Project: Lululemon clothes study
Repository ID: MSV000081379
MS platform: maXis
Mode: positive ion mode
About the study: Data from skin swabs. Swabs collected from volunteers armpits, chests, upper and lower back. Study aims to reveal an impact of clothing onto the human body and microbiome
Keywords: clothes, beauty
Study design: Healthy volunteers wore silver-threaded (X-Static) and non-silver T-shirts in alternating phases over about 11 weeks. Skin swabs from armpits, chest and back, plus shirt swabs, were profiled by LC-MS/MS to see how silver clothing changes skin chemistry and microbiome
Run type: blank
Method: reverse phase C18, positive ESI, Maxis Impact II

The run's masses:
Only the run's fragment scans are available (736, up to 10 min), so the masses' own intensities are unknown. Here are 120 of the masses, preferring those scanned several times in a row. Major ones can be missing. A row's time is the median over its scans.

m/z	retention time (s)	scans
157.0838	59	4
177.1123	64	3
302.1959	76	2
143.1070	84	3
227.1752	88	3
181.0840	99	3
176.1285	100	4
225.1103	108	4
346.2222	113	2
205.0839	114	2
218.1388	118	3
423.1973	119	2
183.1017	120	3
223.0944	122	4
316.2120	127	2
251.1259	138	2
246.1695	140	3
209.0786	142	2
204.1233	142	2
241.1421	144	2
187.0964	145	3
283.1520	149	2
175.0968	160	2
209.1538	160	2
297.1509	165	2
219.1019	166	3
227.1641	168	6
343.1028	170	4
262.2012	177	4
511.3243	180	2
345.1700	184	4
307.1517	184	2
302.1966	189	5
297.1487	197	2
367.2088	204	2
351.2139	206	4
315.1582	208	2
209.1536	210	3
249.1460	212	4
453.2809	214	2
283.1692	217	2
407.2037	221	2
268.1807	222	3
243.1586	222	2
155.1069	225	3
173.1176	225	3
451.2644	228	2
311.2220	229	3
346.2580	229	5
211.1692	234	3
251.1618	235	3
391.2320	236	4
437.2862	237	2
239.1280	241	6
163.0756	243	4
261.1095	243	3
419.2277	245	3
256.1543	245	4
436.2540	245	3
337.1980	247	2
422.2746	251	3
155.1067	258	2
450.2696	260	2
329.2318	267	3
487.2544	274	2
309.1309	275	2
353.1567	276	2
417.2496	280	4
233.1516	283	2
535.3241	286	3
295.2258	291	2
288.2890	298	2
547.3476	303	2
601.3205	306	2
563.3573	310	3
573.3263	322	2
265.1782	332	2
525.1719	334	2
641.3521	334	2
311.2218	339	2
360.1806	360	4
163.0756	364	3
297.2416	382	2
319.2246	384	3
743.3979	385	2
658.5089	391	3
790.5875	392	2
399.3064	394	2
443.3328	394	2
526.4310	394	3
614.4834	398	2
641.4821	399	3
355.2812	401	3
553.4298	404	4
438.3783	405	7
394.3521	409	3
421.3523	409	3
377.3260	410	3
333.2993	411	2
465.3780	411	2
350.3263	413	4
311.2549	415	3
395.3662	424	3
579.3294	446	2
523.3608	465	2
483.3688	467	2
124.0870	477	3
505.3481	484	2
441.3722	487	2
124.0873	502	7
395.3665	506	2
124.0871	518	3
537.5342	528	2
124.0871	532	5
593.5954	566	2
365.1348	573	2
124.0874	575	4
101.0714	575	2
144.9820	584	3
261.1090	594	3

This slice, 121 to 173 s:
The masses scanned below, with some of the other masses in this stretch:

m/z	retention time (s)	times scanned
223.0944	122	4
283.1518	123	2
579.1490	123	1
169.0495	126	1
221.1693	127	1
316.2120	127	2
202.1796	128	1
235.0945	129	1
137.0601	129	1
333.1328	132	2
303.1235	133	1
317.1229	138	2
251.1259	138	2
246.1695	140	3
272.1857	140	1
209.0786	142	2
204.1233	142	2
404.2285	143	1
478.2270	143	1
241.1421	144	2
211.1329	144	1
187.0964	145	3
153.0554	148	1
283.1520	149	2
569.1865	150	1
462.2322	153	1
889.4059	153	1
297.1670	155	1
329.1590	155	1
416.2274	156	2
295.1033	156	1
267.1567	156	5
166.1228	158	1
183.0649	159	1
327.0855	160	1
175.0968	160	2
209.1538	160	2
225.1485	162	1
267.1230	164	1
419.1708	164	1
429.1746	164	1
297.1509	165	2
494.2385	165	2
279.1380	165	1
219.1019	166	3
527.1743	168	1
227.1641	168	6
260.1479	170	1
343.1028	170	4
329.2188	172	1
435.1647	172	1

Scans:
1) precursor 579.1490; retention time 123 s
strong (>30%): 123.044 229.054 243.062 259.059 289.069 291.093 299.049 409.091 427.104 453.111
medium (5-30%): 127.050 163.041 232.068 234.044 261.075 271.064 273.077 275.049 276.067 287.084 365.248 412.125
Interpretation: Ion formula probably C30H27O12+. Likely class: Flavonoids.
Fragment ions:
123.044 C7H7O2+
229.054 C6H13O9+
259.059 C14H11O5+
261.075 C14H13O5+
271.064 C8H15O10+
273.077 C15H13O5+
289.069 C15H13O6+
409.091 C22H17O8+ (C8H10O4 lost)
427.104 C22H19O9+ (C8H8O3 lost)
Structure candidates for C30H26O12 [M+H]+, most likely first:
0.06 Oc1ccc(C2Oc3c(c(O)cc(O)c3-c3c(O)cc(O)c4c3OC(c3ccc(O)c(O)c3)C(O)C4)CC2O)cc1O
0.04 Oc1ccc(C2Oc3c(O)c(O)cc(-c4c(O)cc(O)c5c4OC(c4ccc(O)c(O)c4)C(O)C5)c3CC2O)cc1O
0.90 not listed

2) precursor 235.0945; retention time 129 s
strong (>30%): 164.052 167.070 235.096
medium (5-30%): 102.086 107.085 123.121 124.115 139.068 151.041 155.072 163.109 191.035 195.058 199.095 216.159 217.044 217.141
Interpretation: Ion formula probably C11H16NaO4+. Another ion of the same compound would help confirm this.

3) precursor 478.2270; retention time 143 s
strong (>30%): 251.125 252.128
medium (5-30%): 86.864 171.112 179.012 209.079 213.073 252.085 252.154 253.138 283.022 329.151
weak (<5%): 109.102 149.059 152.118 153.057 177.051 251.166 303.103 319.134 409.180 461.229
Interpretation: Ion formula probably C21H36NO11+. This scan alone may not settle the call. Some main peaks are unassigned, so the spectrum may be mixed.

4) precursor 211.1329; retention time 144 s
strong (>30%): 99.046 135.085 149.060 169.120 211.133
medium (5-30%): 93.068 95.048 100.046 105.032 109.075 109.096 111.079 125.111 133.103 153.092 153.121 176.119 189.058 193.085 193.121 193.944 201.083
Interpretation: Ion formula probably C12H19O3+.

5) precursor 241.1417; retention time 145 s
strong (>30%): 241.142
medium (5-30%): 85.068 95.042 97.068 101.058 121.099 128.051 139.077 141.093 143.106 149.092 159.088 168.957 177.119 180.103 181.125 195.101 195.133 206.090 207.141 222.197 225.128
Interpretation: Ion formula probably C13H21O4+. This scan alone may not settle the call.

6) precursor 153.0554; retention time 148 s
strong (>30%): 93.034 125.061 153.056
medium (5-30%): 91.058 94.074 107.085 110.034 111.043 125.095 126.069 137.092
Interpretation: Ion C8H9O3+, likely [M+H]+ of C8H8O3; structure open. This scan alone may not settle the call.
Fragment ions:
93.034 C6H5O+ (C2H4O2 lost)
111.043 C6H7O2+ (C2H2O lost)
125.061 C7H9O2+ (CO lost)
153.056 precursor
Structure candidates for C8H8O3 [M+H]+, most likely first:
0.24 Vanillin, COc1cc(C=O)ccc1O
0.05 3,4-di(ethylidene)oxolane-2,5-dione, CC=C1C(=O)OC(=O)C1=CC
0.03 3,6-dimethylcyclohex-5-ene-1,2,4-trione, CC1=CC(=O)C(C)C(=O)C1=O
0.68 not listed

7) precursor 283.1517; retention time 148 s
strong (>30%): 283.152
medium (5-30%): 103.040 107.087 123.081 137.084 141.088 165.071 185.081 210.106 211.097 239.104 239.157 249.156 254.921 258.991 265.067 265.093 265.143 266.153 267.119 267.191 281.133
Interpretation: Ion formula probably C15H23O5+. This scan alone may not settle the call.

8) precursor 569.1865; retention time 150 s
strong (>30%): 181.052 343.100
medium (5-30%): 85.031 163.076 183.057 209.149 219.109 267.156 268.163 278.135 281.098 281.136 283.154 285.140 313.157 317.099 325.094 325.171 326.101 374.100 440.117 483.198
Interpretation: Ion formula probably C26H33O14+.
Fragment ions:
163.076 C10H11O2+
181.052 C9H9O4+
267.156 C15H23O4+
281.098 C21H13O+
281.136 C15H21O5+
283.154 C15H23O5+
313.157 C23H21O+
317.099 C17H17O6+
325.094 C15H17O8+
343.100 C15H19O9+

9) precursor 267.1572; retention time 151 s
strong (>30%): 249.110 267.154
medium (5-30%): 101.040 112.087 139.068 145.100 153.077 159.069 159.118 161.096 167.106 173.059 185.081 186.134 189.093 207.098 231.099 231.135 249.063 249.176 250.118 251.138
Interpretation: Neutral losses: 2 H2O to 231.135.

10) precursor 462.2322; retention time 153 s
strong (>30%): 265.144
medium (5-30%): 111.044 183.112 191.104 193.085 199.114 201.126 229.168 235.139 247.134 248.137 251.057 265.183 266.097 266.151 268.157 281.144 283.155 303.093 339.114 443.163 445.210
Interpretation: Ion formula probably C21H36NO10+. This scan alone may not settle the call.
Fragment ions:
111.044 C6H7O2+
193.085 C11H13O3+
199.114 C14H15O+
201.126 C14H17O+
247.134 C15H19O3+
251.057 C12H11O6+
265.144 C15H21O4+ (C6H15NO6 lost)
268.157 C14H22NO4+ (C7H14O6 lost)
283.155 C15H23O5+ (C6H13NO5 lost)
445.210 C21H33O10+ (NH3 lost)

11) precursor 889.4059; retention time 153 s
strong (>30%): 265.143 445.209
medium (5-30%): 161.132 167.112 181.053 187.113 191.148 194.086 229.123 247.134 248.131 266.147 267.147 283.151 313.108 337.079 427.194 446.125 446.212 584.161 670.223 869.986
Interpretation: Ion formula probably C42H65O20+. Another ion of the same compound would help confirm this.
Fragment ions:
161.132 C12H17+
187.113 C13H15O+
229.123 C15H17O2+
247.134 C15H19O3+
265.143 C15H21O4+
313.108 C18H17O5+
337.079 C12H17O11+
445.209 C21H33O10+

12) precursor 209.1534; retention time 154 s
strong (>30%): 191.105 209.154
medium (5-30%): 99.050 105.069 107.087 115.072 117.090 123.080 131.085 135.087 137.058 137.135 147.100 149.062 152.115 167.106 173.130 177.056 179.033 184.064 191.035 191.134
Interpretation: Ion formula probably C13H21O2+.

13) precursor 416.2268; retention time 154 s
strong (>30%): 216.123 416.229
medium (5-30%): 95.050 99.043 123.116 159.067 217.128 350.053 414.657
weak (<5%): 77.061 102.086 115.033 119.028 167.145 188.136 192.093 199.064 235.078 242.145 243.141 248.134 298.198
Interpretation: Ion C20H34NO8+, likely [M+H]+ of C20H33NO8; structure open. This scan alone may not settle the call.
Fragment ions:
77.061 C3H9O2+
95.050 C6H7O+
99.043 C5H7O2+
123.116 C9H15+
159.067 C7H11O4+
167.145 C11H19O+
216.123 C10H18NO4+
298.198 C16H28NO4+ (C4H6O4 lost)
416.229 precursor
Structure candidates for C20H33NO8 [M+H]+, most likely first:
0.16 COC(=O)CCC(=O)OCCN1C(C)(C)CC(OC(=O)CCC(=O)O)CC1(C)C (in silico)
0.84 not listed

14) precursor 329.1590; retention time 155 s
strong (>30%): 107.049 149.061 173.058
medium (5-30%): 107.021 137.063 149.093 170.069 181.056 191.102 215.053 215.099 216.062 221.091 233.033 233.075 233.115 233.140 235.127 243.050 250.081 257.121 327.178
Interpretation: Ion formula probably C16H25O7+. This scan alone may not settle the call. Some main peaks are unassigned, so the spectrum may be mixed.

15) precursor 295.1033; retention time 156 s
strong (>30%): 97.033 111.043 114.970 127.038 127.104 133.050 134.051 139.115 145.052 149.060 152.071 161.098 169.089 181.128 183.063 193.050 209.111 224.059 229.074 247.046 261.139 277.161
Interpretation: Ion formula probably C11H19O9+. This scan alone may not settle the call. Some main peaks are unassigned, so the spectrum may be mixed.

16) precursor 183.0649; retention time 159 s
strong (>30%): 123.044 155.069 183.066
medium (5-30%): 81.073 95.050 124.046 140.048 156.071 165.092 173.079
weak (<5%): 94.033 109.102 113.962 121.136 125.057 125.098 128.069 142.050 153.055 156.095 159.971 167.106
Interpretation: Ion C9H11O4+, likely [M+H]+ of C9H10O4; structure open. This scan alone may not settle the call.
Fragment ions:
95.050 C6H7O+ (C3H4O3 lost)
123.044 C7H7O2+ (C2H4O2 lost)
153.055 C8H9O3+ (CH2O lost)
155.069 C8H11O3+ (CO lost)
183.066 precursor
Structure candidates for C9H10O4 [M+H]+, most likely first:
0.26 Syringaldehyde, COc1cc(C=O)cc(OC)c1O
0.03 5-hydroxy-2,4-dimethoxybenzaldehyde, COc1cc(OC)c(C=O)cc1O
0.03 4-hydroxy-2,5-dimethoxybenzaldehyde, COc1cc(C=O)c(OC)cc1O
0.68 not listed

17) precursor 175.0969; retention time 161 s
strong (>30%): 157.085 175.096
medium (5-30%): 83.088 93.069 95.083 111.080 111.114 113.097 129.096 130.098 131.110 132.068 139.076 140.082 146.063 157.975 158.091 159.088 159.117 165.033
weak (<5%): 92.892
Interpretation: Ion C8H15O4+, likely [M+H]+ of C8H14O4; structure open.
Fragment ions:
93.069 C7H9+
111.080 C7H11O+ (CH2O2 + H2O lost)
113.097 C7H13O+ (CH2O3 lost)
139.076 C8H11O2+ (2 H2O lost)
157.085 C8H13O3+ (H2O lost)
175.096 precursor
Structure candidates for C8H14O4 [M+H]+, most likely first:
0.14 4-hydroxy-3-(2-hydroxypropyl)-5-methyloxolan-2-one, CC(O)CC1C(=O)OC(C)C1O
0.03 2-[(2S,3R)-2-hydroxy-2-methyloxolan-3-yl]propanoic acid, CC(C(=O)O)C1CCOC1(C)O
0.83 not listed

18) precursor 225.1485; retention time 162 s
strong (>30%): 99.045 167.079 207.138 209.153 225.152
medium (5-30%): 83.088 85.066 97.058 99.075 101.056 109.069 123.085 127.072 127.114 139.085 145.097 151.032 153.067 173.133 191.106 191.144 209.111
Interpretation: Ion formula C13H21O3+; adduct and structure open. Some main peaks are unassigned, so the spectrum may be mixed.

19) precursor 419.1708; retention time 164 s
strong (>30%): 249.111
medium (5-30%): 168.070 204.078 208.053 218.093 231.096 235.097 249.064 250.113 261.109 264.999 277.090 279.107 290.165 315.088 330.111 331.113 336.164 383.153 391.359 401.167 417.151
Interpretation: Ion formula probably C22H27O8+.
Fragment ions:
235.097 C13H15O4+ (C9H12O4 lost)
249.064 C9H13O8+ (C13H14 lost)
249.111 C14H17O4+ (C8H10O4 lost)
277.090 C11H17O8+ (C11H10 lost)
279.107 C11H19O8+ (C11H8 lost)
315.088 C17H15O6+ (C5H12O2 lost)
383.153 C22H23O6+ (2 H2O lost)

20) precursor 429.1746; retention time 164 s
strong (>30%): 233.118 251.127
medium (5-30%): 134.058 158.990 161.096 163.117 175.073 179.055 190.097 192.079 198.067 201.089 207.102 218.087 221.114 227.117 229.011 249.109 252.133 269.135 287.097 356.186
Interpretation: Neutral losses: C6H12O6 to 249.109.

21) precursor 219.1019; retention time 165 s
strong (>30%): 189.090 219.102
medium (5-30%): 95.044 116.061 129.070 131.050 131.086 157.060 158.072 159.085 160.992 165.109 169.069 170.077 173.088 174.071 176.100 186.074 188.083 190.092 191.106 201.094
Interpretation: Ion formula C13H15O3+; adduct and structure open.

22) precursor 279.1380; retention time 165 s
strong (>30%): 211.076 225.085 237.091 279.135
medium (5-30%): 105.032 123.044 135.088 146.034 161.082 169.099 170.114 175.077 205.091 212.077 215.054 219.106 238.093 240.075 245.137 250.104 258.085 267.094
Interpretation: Ion formula probably C19H19O2+. Some main peaks are unassigned, so the spectrum may be mixed.

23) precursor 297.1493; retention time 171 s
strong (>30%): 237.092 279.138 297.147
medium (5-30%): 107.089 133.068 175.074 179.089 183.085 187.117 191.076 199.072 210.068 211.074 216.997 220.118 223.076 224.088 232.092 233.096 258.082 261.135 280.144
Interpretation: Ion formula probably C19H21O3+.
Fragment ions:
175.074 C11H11O2+ (C8H10O lost)
211.074 C14H11O2+ (C5H10O lost)
223.076 C15H11O2+ (C4H10O lost)
233.096 C17H13O+
237.092 C16H13O2+ (C3H8O lost)
279.138 C19H19O2+ (H2O lost)
297.147 precursor
Structure candidates for C19H20O3 [M+H]+, most likely first:
0.10 CC1CC2=C(O1)c1ccc3c(c1C(=O)C2=O)CCCC3(C)C
0.08 CC1CC2=C(O1)C(=O)c1c(ccc3c1CCCC3(C)C)C2=O
0.82 not listed

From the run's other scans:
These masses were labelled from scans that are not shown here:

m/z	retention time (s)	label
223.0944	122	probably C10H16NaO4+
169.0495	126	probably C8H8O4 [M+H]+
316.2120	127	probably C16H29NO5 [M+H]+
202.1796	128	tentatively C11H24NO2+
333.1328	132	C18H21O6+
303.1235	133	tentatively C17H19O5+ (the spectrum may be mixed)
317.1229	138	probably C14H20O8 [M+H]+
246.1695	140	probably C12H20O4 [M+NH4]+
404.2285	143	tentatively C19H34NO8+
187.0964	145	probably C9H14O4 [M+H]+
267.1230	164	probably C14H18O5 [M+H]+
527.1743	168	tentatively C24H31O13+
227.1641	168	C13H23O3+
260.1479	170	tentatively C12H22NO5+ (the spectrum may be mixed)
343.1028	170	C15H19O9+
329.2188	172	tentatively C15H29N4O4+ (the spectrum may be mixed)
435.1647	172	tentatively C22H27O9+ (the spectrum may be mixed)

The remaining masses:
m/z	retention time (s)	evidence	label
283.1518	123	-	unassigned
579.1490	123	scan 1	tentatively C30H27O12+
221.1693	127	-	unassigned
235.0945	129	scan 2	tentatively C11H16NaO4+
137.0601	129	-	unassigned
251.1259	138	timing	probably [M+Na]+ of the molecule that gives 246.1695 (C12H20O4)
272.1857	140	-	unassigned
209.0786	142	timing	probably [M+Na]+ of the molecule that gives 187.0964 (C9H14O4)
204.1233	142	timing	probably [M+NH4]+ of the molecule that gives 187.0964 (C9H14O4)
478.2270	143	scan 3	tentatively C21H36NO11+ (the spectrum may be mixed)
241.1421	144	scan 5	tentatively C13H21O4+
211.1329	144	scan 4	tentatively C12H19O3+
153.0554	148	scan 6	probably C8H8O3 [M+H]+
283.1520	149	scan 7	tentatively C15H23O5+
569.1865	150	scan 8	tentatively C26H33O14+
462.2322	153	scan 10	tentatively C21H36NO10+
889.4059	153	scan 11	tentatively C42H65O20+
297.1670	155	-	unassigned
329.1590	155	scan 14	tentatively C16H25O7+ (the spectrum may be mixed)
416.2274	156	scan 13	probably C20H33NO8 [M+H]+
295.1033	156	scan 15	tentatively C11H19O9+ (the spectrum may be mixed)
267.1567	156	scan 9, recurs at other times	unassigned (perhaps background, or a peak's tail)
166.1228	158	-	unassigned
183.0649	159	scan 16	probably C9H10O4 [M+H]+
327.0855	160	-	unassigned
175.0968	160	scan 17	probably C8H14O4 [M+H]+
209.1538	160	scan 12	tentatively C13H21O2+
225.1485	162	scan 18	probably C13H21O3+ (the spectrum may be mixed)
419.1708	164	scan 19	tentatively C22H27O8+
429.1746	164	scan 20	unassigned
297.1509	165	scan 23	tentatively C19H21O3+
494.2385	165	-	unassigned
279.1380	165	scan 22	tentatively C19H19O2+ (the spectrum may be mixed)
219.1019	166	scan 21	probably C13H15O3+

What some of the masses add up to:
- At 140 s, 2 masses probably come from one molecule, C12H20O4: 246.1695 [M+NH4]+ and 251.1259 [M+Na]+.
- At 145 s, 3 masses probably come from one molecule, C9H14O4: 187.0964 [M+H]+, 209.0786 [M+Na]+ and 204.1233 [M+NH4]+.